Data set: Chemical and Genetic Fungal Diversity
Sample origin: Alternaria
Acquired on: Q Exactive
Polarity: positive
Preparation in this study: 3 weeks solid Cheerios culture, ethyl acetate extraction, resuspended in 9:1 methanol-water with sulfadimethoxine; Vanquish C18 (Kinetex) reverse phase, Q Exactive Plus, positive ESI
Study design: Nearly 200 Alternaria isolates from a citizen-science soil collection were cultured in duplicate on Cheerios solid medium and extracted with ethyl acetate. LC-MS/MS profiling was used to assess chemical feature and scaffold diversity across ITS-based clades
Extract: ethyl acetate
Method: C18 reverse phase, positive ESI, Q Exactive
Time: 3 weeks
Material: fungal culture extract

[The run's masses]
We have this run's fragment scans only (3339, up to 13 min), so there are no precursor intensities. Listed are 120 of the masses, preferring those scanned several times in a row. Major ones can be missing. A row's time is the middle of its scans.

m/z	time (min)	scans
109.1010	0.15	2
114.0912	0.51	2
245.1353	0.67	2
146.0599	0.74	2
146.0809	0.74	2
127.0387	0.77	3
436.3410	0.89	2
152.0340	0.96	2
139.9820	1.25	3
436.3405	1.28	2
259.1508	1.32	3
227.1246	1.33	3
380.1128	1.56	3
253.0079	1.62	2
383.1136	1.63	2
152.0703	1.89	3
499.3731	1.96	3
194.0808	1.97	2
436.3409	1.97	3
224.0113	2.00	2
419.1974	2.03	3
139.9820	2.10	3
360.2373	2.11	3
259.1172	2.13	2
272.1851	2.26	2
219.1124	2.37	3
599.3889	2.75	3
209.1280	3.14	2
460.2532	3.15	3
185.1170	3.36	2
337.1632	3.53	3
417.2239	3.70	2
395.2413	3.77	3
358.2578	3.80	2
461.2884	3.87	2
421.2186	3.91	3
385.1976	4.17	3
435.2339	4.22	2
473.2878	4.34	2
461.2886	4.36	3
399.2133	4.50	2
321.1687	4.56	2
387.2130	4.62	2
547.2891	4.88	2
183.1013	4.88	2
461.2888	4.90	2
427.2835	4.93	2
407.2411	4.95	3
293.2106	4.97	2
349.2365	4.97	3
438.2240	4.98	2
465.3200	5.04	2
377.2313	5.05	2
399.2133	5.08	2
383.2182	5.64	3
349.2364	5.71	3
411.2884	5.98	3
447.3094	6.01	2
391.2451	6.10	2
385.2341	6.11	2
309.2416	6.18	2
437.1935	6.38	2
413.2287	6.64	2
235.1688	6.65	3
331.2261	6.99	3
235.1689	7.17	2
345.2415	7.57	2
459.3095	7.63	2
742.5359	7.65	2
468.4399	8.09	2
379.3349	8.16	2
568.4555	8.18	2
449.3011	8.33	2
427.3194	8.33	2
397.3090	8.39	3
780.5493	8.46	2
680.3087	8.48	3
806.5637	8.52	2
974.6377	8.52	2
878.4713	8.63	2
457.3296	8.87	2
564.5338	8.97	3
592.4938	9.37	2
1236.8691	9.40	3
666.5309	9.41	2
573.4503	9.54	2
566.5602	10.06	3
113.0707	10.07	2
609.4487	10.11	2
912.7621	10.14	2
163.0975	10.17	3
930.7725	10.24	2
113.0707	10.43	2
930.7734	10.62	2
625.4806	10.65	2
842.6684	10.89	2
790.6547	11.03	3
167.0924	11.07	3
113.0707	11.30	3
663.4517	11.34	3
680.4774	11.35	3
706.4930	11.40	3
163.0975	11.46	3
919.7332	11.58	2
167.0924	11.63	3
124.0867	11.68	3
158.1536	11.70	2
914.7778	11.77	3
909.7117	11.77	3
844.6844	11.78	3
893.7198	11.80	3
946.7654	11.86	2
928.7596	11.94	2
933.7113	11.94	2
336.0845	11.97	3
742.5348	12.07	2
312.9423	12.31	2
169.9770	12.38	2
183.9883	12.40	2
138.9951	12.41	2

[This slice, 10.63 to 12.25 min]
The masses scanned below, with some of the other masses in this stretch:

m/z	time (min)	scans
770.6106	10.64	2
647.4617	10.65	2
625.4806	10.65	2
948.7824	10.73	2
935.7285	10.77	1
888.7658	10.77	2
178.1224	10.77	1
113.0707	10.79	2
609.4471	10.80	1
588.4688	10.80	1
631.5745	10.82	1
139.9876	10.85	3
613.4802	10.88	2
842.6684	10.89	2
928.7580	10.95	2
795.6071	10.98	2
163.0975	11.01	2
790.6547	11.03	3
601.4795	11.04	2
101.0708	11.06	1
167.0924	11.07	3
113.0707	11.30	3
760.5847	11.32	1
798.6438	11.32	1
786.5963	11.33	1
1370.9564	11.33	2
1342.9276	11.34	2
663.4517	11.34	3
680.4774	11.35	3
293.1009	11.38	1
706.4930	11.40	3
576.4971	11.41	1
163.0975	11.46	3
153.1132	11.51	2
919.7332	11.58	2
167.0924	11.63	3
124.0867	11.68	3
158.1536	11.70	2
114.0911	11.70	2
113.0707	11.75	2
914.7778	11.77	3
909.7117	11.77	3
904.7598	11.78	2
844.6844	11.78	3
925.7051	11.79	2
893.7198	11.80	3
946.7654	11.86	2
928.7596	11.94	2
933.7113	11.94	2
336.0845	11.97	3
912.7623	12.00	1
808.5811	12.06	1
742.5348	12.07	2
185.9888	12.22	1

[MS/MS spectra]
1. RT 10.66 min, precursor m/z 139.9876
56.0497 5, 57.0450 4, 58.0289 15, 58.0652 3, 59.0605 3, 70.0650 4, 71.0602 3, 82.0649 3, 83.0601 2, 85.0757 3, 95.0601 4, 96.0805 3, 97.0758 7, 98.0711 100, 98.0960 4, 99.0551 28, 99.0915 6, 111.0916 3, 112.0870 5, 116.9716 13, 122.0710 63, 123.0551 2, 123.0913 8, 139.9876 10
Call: No confident formula. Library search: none.

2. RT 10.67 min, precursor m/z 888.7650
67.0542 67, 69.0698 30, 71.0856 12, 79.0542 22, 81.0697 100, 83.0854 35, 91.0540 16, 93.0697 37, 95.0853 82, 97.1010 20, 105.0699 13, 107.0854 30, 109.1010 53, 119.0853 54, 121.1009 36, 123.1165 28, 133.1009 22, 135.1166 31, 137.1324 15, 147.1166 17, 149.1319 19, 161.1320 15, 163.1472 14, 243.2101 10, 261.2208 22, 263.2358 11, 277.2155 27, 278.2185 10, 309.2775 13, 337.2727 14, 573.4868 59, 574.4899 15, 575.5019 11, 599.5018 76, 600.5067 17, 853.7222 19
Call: Ion formula probably C55H102NO7+.
Peak formulas, by exact mass: 67.0542 = C5H7+ | 69.0698 = C5H9+ | 71.0856 = C5H11+ | 79.0542 = C6H7+ | 81.0697 = C6H9+ | 83.0854 = C6H11+ | 91.0540 = C7H7+ | 93.0697 = C7H9+ | 95.0853 = C7H11+ | 97.1010 = C7H13+ | 105.0699 = C8H9+ | 107.0854 = C8H11+ | 109.1010 = C8H13+ | 119.0853 = C9H11+ | 123.1165 = C9H15+ | 133.1009 = C10H13+ | 135.1166 = C10H15+ | 137.1324 = C10H17+ | 147.1166 = C11H15+ | 149.1319 = C11H17+ | 161.1320 = C12H17+ | 163.1472 = C12H19+ | 243.2101 = C18H27+ | 261.2208 = C18H29O+ | 263.2358 = C18H31O+ | 277.2155 = C18H29O2+ | 309.2775 = C20H37O2+ | 337.2727 = C21H37O3+ | 573.4868 = C37H65O4+ | 575.5019 = C37H67O4+ | 599.5018 = C39H67O4+

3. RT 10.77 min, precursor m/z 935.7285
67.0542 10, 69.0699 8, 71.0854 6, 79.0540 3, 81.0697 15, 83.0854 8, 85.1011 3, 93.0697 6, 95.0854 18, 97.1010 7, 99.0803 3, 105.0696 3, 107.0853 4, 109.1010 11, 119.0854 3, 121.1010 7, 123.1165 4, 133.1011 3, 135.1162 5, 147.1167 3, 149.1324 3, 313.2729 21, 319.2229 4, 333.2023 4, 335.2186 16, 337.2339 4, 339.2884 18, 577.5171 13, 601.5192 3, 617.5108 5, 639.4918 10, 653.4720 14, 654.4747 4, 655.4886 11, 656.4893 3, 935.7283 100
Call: Ion formula probably C57H100NaO8+.
Peak formulas, by exact mass: 67.0542 = C5H7+ | 69.0699 = C5H9+ | 71.0854 = C5H11+ | 79.0540 = C6H7+ | 81.0697 = C6H9+ | 83.0854 = C6H11+ | 85.1011 = C6H13+ | 93.0697 = C7H9+ | 95.0854 = C7H11+ | 97.1010 = C7H13+ | 99.0803 = C6H11O+ | 105.0696 = C8H9+ | 107.0853 = C8H11+ | 109.1010 = C8H13+ | 119.0854 = C9H11+ | 123.1165 = C9H15+ | 133.1011 = C10H13+ | 135.1162 = C10H15+ | 147.1167 = C11H15+ | 149.1324 = C11H17+ | 313.2729 = C19H37O3+ | 319.2229 = C18H32NaO3+ | 333.2023 = C18H30NaO4+ | 335.2186 = C18H32NaO4+ | 337.2339 = C18H34NaO4+ | 339.2884 = C21H39O3+ | 601.5192 = C39H69O4+ | 653.4720 = C39H66NaO6+ | 655.4886 = C39H68NaO6+ | 935.7283 = C57H100NaO8+ (precursor)

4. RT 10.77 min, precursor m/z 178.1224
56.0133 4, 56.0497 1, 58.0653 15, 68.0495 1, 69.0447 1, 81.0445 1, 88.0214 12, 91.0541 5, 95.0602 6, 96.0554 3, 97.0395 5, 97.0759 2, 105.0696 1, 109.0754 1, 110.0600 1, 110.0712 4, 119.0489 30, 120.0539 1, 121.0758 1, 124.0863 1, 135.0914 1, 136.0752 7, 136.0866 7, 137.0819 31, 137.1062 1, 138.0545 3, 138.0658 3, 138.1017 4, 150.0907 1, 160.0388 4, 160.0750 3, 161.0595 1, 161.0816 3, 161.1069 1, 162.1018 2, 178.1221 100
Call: C11H16NO+; most likely C11H16NO as [M]+. No structure assigned.

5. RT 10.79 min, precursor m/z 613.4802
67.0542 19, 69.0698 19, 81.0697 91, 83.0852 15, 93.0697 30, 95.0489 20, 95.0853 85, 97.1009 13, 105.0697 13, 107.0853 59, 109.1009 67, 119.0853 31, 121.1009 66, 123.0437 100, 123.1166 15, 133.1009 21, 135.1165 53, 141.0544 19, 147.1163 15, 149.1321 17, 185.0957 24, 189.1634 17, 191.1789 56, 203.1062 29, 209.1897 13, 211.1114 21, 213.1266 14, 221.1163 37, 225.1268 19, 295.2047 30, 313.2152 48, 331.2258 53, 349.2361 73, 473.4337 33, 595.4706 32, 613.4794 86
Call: Ion formula probably C37H66NaO5+. This ion alone may not settle the call.
Peak formulas, by exact mass: 67.0542 = C5H7+ | 69.0698 = C5H9+ | 81.0697 = C6H9+ | 83.0852 = C6H11+ | 93.0697 = C7H9+ | 95.0489 = C6H7O+ | 95.0853 = C7H11+ | 97.1009 = C7H13+ | 105.0697 = C8H9+ | 107.0853 = C8H11+ | 109.1009 = C8H13+ | 119.0853 = C9H11+ | 123.0437 = C7H7O2+ | 123.1166 = C9H15+ | 133.1009 = C10H13+ | 135.1165 = C10H15+ | 141.0544 = C7H9O3+ | 147.1163 = C11H15+ | 149.1321 = C11H17+ | 185.0957 = C13H13O+ | 189.1634 = C14H21+ | 191.1789 = C14H23+ | 203.1062 = C13H15O2+ | 209.1897 = C14H25O+ | 211.1114 = C15H15O+ | 213.1266 = C15H17O+ | 221.1163 = C13H17O3+ | 225.1268 = C16H17O+ | 295.2047 = C21H27O+ | 313.2152 = C21H29O2+ | 331.2258 = C21H31O3+ | 349.2361 = C21H33O4+ | 473.4337 = C32H57O2+ | 613.4794 = C37H66NaO5+ (precursor)

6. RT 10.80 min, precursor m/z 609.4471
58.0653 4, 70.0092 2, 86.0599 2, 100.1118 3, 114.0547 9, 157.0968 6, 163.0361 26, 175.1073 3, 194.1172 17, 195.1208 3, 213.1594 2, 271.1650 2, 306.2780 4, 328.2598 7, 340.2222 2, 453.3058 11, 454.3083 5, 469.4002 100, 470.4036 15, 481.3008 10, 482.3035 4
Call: Low-mass fragments fit 157.0968 C7H13N2O2+, 114.0547 C5H8NO2+. No confident formula. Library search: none.

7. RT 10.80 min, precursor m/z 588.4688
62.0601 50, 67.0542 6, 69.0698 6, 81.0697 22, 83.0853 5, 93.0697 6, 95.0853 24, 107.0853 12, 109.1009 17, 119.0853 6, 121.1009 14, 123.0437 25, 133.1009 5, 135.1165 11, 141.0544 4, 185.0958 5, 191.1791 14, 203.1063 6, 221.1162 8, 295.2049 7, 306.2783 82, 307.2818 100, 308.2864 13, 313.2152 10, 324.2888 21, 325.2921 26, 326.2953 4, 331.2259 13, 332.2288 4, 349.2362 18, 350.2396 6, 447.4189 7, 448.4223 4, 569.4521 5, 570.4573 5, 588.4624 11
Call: Ion formula probably C37H63O5+. The selected precursor is its M+1 isotope peak.

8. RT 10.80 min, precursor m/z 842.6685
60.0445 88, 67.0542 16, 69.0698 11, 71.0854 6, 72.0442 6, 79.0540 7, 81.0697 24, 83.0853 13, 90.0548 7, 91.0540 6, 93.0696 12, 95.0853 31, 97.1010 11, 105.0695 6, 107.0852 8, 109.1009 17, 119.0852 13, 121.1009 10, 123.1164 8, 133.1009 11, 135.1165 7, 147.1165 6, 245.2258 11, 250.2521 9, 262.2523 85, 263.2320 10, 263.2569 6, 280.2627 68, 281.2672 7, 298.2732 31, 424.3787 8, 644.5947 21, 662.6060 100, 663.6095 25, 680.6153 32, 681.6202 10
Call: Probably HexCer 42:2;O4, C48H91NO10, as [M+H]+.
Peak formulas, by exact mass: 60.0445 = C2H6NO+ | 67.0542 = C5H7+ | 69.0698 = C5H9+ | 71.0854 = C5H11+ | 72.0442 = C3H6NO+ | 79.0540 = C6H7+ | 81.0697 = C6H9+ | 83.0853 = C6H11+ | 90.0548 = C3H8NO2+ | 91.0540 = C7H7+ | 93.0696 = C7H9+ | 95.0853 = C7H11+ | 97.1010 = C7H13+ | 105.0695 = C8H9+ | 107.0852 = C8H11+ | 109.1009 = C8H13+ | 119.0852 = C9H11+ | 123.1164 = C9H15+ | 133.1009 = C10H13+ | 135.1165 = C10H15+ | 147.1165 = C11H15+ | 245.2258 = C18H29+ | 250.2521 = C17H32N+ | 262.2523 = C18H32N+ | 280.2627 = C18H34NO+ | 298.2732 = C18H36NO2+ | 424.3787 = C26H50NO3+ | 644.5947 = C42H78NO3+ | 662.6060 = C42H80NO4+ | 680.6153 = C42H82NO5+

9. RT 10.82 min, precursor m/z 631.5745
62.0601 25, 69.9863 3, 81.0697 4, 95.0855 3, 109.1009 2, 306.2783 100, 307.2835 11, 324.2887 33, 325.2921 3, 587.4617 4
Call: Low-mass fragments fit 62.0601 C2H8NO+. Tentative formulas, best first: C40H75N2O3+ 0.46. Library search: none.

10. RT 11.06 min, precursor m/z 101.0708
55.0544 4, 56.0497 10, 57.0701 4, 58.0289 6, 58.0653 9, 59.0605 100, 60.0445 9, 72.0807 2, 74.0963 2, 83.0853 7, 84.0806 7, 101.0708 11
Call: C4H9N2O+; most likely C4H8N2O as [M+H]+. No structure assigned.
Peak formulas, by exact mass: 56.0497 = C3H6N+ | 58.0289 = C2H4NO+ | 58.0653 = C3H8N+ | 59.0605 = C2H7N2+ | 60.0445 = C2H6NO+ | 101.0708 = C4H9N2O+ (precursor)
Chance of each structure for C4H8N2O [M+H]+: CC(=O)N(C)C=N (in silico) 20% | other 80%

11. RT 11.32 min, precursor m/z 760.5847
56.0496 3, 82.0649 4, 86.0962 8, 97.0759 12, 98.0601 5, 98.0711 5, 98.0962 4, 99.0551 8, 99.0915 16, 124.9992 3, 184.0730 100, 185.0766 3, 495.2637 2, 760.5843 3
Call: Fragments are those of a phosphatidylcholine. Mass fits PC 34:1, C42H82NO8P, as [M+H]+.
Peak formulas, by exact mass: 86.0962 = C5H12N+ | 98.0601 = C5H8NO+ | 184.0730 = C5H15NO4P+ | 760.5843 = C42H83NO8P+ (precursor)

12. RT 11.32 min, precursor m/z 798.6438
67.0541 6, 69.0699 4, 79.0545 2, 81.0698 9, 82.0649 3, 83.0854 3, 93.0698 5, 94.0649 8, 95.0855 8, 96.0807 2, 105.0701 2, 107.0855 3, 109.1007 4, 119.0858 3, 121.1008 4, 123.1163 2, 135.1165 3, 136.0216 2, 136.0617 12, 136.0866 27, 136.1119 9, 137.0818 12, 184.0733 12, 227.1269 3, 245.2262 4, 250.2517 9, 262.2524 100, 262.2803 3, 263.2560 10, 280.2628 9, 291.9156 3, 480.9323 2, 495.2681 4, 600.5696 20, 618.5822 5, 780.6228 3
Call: C46H88NO9+; most likely C46H87NO9 as [M+H]+. No structure assigned. Class: Sphingolipids.
Peak formulas, by exact mass: 67.0541 = C5H7+ | 69.0699 = C5H9+ | 81.0698 = C6H9+ | 93.0698 = C7H9+ | 94.0649 = C6H8N+ | 95.0855 = C7H11+ | 109.1007 = C8H13+ | 136.1119 = C9H14N+ | 245.2262 = C18H29+ | 250.2517 = C17H32N+ | 262.2524 = C18H32N+ | 280.2628 = C18H34NO+ | 600.5696 = C40H74NO2+ | 618.5822 = C40H76NO3+

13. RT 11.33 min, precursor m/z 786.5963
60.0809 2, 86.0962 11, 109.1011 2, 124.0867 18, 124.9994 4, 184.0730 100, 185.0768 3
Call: phosphatidylcholine; PC 36:2; C44H84NO8P; [M+H]+.
Peak formulas, by exact mass: 86.0962 = C5H12N+ | 124.9994 = C2H6O4P+ | 184.0730 = C5H15NO4P+

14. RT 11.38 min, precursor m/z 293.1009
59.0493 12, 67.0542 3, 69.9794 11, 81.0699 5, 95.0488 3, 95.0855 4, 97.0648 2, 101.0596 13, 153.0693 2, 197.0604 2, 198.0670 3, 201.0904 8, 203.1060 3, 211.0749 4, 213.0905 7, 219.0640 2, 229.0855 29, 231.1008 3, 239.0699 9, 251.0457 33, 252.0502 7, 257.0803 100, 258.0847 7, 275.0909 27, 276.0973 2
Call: Likely Altenuene, COc1cc(O)c2c(c1)C1=CC(O)C(O)CC1(C)OC2=O (C15H16O6, [M+H]+).
Peak formulas, by exact mass: 59.0493 = C3H7O+ | 81.0699 = C6H9+ | 101.0596 = C5H9O2+ | 201.0904 = C13H13O2+ | 213.0905 = C14H13O2+ | 229.0855 = C14H13O3+ | 239.0699 = C15H11O3+ | 257.0803 = C15H13O4+ | 275.0909 = C15H15O5+
Chance of each structure for C15H16O6 [M+H]+: Altenuene, COc1cc(O)c2c(c1)C1=CC(O)C(O)CC1(C)OC2=O 88% | other 12%

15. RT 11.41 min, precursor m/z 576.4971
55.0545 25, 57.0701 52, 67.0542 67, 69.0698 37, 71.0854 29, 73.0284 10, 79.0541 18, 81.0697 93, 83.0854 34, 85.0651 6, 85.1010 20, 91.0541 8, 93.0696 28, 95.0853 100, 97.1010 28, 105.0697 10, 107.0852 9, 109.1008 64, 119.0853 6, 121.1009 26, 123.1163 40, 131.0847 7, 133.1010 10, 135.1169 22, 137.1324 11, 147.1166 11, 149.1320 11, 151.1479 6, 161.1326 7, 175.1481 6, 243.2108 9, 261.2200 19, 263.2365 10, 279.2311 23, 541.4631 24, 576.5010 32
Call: C36H66NO4+; most likely C36H62O4 as [M+NH4]+. No structure assigned.
Peak formulas, by exact mass: 55.0545 = C4H7+ | 57.0701 = C4H9+ | 67.0542 = C5H7+ | 69.0698 = C5H9+ | 71.0854 = C5H11+ | 73.0284 = C3H5O2+ | 79.0541 = C6H7+ | 81.0697 = C6H9+ | 83.0854 = C6H11+ | 85.0651 = C5H9O+ | 85.1010 = C6H13+ | 91.0541 = C7H7+ | 93.0696 = C7H9+ | 95.0853 = C7H11+ | 97.1010 = C7H13+ | 105.0697 = C8H9+ | 107.0852 = C8H11+ | 109.1008 = C8H13+ | 119.0853 = C9H11+ | 123.1163 = C9H15+ | 131.0847 = C10H11+ | 133.1010 = C10H13+ | 135.1169 = C10H15+ | 137.1324 = C10H17+ | 147.1166 = C11H15+ | 149.1320 = C11H17+ | 151.1479 = C11H19+ | 161.1326 = C12H17+ | 175.1481 = C13H19+ | 243.2108 = C18H27+ | 261.2200 = C18H29O+ | 263.2365 = C18H31O+ | 279.2311 = C18H31O2+ | 576.5010 = C36H66NO4+ (precursor)

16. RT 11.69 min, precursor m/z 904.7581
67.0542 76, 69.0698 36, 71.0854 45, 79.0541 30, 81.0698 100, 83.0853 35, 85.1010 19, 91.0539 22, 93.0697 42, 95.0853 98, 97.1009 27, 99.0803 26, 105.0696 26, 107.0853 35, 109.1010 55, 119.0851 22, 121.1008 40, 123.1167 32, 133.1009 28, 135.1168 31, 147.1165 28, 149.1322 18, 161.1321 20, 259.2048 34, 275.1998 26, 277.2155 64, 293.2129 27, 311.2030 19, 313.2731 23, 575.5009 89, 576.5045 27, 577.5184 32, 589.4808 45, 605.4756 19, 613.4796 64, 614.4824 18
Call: Ion formula C55H102NO8+; adduct and structure open.
Peak formulas, by exact mass: 67.0542 = C5H7+ | 69.0698 = C5H9+ | 71.0854 = C5H11+ | 79.0541 = C6H7+ | 81.0698 = C6H9+ | 83.0853 = C6H11+ | 85.1010 = C6H13+ | 91.0539 = C7H7+ | 93.0697 = C7H9+ | 95.0853 = C7H11+ | 97.1009 = C7H13+ | 99.0803 = C6H11O+ | 105.0696 = C8H9+ | 107.0853 = C8H11+ | 109.1010 = C8H13+ | 119.0851 = C9H11+ | 123.1167 = C9H15+ | 133.1009 = C10H13+ | 135.1168 = C10H15+ | 147.1165 = C11H15+ | 149.1322 = C11H17+ | 161.1321 = C12H17+ | 259.2048 = C18H27O+ | 275.1998 = C18H27O2+ | 277.2155 = C18H29O2+ | 293.2129 = C21H27N+• | 313.2731 = C19H37O3+ | 575.5009 = C37H67O4+ | 577.5184 = C37H69O4+ | 589.4808 = C37H65O5+ | 605.4756 = C37H65O6+

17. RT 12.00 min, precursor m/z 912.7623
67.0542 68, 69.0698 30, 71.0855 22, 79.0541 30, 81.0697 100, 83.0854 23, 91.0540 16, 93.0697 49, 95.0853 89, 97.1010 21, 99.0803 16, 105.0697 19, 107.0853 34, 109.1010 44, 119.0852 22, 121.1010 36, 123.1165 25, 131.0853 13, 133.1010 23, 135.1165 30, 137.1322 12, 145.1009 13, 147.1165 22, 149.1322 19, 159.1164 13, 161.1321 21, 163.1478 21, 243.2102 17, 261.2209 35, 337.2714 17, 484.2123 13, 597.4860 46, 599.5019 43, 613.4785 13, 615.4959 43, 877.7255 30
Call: Ion formula probably C57H102NO7+.
Peak formulas, by exact mass: 67.0542 = C5H7+ | 69.0698 = C5H9+ | 71.0855 = C5H11+ | 79.0541 = C6H7+ | 81.0697 = C6H9+ | 83.0854 = C6H11+ | 91.0540 = C7H7+ | 93.0697 = C7H9+ | 95.0853 = C7H11+ | 97.1010 = C7H13+ | 99.0803 = C6H11O+ | 105.0697 = C8H9+ | 107.0853 = C8H11+ | 109.1010 = C8H13+ | 119.0852 = C9H11+ | 123.1165 = C9H15+ | 131.0853 = C10H11+ | 133.1010 = C10H13+ | 135.1165 = C10H15+ | 137.1322 = C10H17+ | 145.1009 = C11H13+ | 147.1165 = C11H15+ | 149.1322 = C11H17+ | 159.1164 = C12H15+ | 161.1321 = C12H17+ | 163.1478 = C12H19+ | 243.2102 = C18H27+ | 261.2209 = C18H29O+ | 597.4860 = C39H65O4+ | 599.5019 = C39H67O4+ | 615.4959 = C39H67O5+ | 877.7255 = C57H97O6+

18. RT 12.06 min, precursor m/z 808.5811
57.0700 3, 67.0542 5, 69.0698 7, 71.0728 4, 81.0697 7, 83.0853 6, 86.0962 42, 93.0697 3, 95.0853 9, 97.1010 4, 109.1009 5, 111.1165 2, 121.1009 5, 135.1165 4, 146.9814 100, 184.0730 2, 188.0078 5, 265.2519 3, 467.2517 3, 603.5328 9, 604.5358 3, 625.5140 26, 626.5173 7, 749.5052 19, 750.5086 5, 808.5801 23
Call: Ion formula C44H84NNaO8P+; adduct and structure open. Class: Glycerophospholipids.
Peak formulas, by exact mass: 67.0542 = C5H7+ | 69.0698 = C5H9+ | 81.0697 = C6H9+ | 83.0853 = C6H11+ | 86.0962 = C5H12N+ | 95.0853 = C7H11+ | 97.1010 = C7H13+ | 109.1009 = C8H13+ | 146.9814 = C2H5NaO4P+ | 188.0078 = C4H8NNaO4P+ | 808.5801 = C44H84NNaO8P+ (precursor)

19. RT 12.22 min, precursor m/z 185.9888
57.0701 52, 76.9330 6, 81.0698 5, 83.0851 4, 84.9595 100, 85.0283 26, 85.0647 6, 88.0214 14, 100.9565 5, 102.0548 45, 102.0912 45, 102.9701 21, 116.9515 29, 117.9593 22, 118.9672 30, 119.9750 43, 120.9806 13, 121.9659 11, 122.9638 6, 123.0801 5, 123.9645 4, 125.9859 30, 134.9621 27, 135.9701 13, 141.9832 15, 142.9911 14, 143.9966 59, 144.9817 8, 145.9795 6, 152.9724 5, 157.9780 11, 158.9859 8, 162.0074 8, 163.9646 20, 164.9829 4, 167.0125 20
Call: No confident formula. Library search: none.

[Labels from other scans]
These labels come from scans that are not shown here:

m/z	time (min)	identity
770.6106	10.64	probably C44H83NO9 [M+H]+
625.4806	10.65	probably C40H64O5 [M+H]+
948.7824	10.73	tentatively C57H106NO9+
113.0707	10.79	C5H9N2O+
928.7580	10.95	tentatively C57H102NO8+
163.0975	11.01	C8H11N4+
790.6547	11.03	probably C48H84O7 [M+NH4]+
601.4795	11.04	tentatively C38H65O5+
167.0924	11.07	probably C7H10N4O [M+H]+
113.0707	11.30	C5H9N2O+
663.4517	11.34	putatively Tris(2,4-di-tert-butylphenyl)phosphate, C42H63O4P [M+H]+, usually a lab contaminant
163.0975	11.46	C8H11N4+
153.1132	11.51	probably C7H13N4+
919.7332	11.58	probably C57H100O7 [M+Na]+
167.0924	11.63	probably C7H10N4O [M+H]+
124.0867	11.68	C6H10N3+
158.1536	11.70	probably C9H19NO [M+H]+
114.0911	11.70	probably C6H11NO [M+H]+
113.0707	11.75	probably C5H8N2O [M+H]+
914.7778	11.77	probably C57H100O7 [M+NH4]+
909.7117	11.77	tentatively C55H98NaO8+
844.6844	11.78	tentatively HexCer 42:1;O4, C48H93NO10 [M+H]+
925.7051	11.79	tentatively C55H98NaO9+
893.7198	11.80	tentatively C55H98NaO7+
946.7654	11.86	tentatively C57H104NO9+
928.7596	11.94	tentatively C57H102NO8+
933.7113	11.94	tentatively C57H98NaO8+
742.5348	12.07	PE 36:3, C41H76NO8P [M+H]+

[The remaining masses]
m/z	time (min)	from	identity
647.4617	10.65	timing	probably [M+Na]+ of the molecule that gives 625.4806 (C40H64O5)
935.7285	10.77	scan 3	tentatively C57H100NaO8+
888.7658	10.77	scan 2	tentatively C55H102NO7+
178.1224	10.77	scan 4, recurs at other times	probably C11H16NO [M]+ (perhaps background, or a peak's tail)
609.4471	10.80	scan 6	unassigned
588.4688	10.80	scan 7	perhaps an isotope peak of C37H63O5+
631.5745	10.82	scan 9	unassigned
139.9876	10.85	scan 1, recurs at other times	unassigned (perhaps background, or a peak's tail)
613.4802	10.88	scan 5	tentatively C37H66NaO5+
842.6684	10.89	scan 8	likely HexCer 42:2;O4, C48H91NO10 [M+H]+
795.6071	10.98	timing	probably [M+Na]+ of the molecule that gives 790.6547 (C48H84O7)
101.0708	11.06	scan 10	probably C4H8N2O [M+H]+
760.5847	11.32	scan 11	PC 34:1, C42H82NO8P [M+H]+
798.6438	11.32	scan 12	probably C46H87NO9 [M+H]+
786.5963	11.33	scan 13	PC 36:2, C44H84NO8P [M+H]+
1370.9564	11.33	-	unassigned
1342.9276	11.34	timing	probably [2M+NH4]+ of the molecule that gives 663.4517 (putatively Tris(2,4-di-tert-butylphenyl)phosphate), usually a lab contaminant
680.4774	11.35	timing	probably [M+NH4]+ of the molecule that gives 663.4517 (putatively Tris(2,4-di-tert-butylphenyl)phosphate), usually a lab contaminant
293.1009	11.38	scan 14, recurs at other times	likely Altenuene, C15H16O6 [M+H]+ (perhaps background, or a peak's tail)
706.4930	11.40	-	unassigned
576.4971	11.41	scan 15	probably C36H62O4 [M+NH4]+
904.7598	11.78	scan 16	C55H102NO8+
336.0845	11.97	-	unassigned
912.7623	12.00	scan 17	tentatively C57H102NO7+
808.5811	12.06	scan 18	C44H84NNaO8P+
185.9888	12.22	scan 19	unassigned

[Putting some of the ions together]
- At 10.65 min, 2 masses probably come from one molecule, C40H64O5: 625.4806 [M+H]+ and 647.4617 [M+Na]+.
- At 11.03 min, 2 masses probably come from one molecule, C48H84O7: 790.6547 [M+NH4]+ and 795.6071 [M+Na]+.
- At 11.34 min, 3 masses probably come from one molecule, putatively Tris(2,4-di-tert-butylphenyl)phosphate (C42H63O4P), usually a lab contaminant: 663.4517 [M+H]+, 680.4774 [M+NH4]+ and 1342.9276 [2M+NH4]+.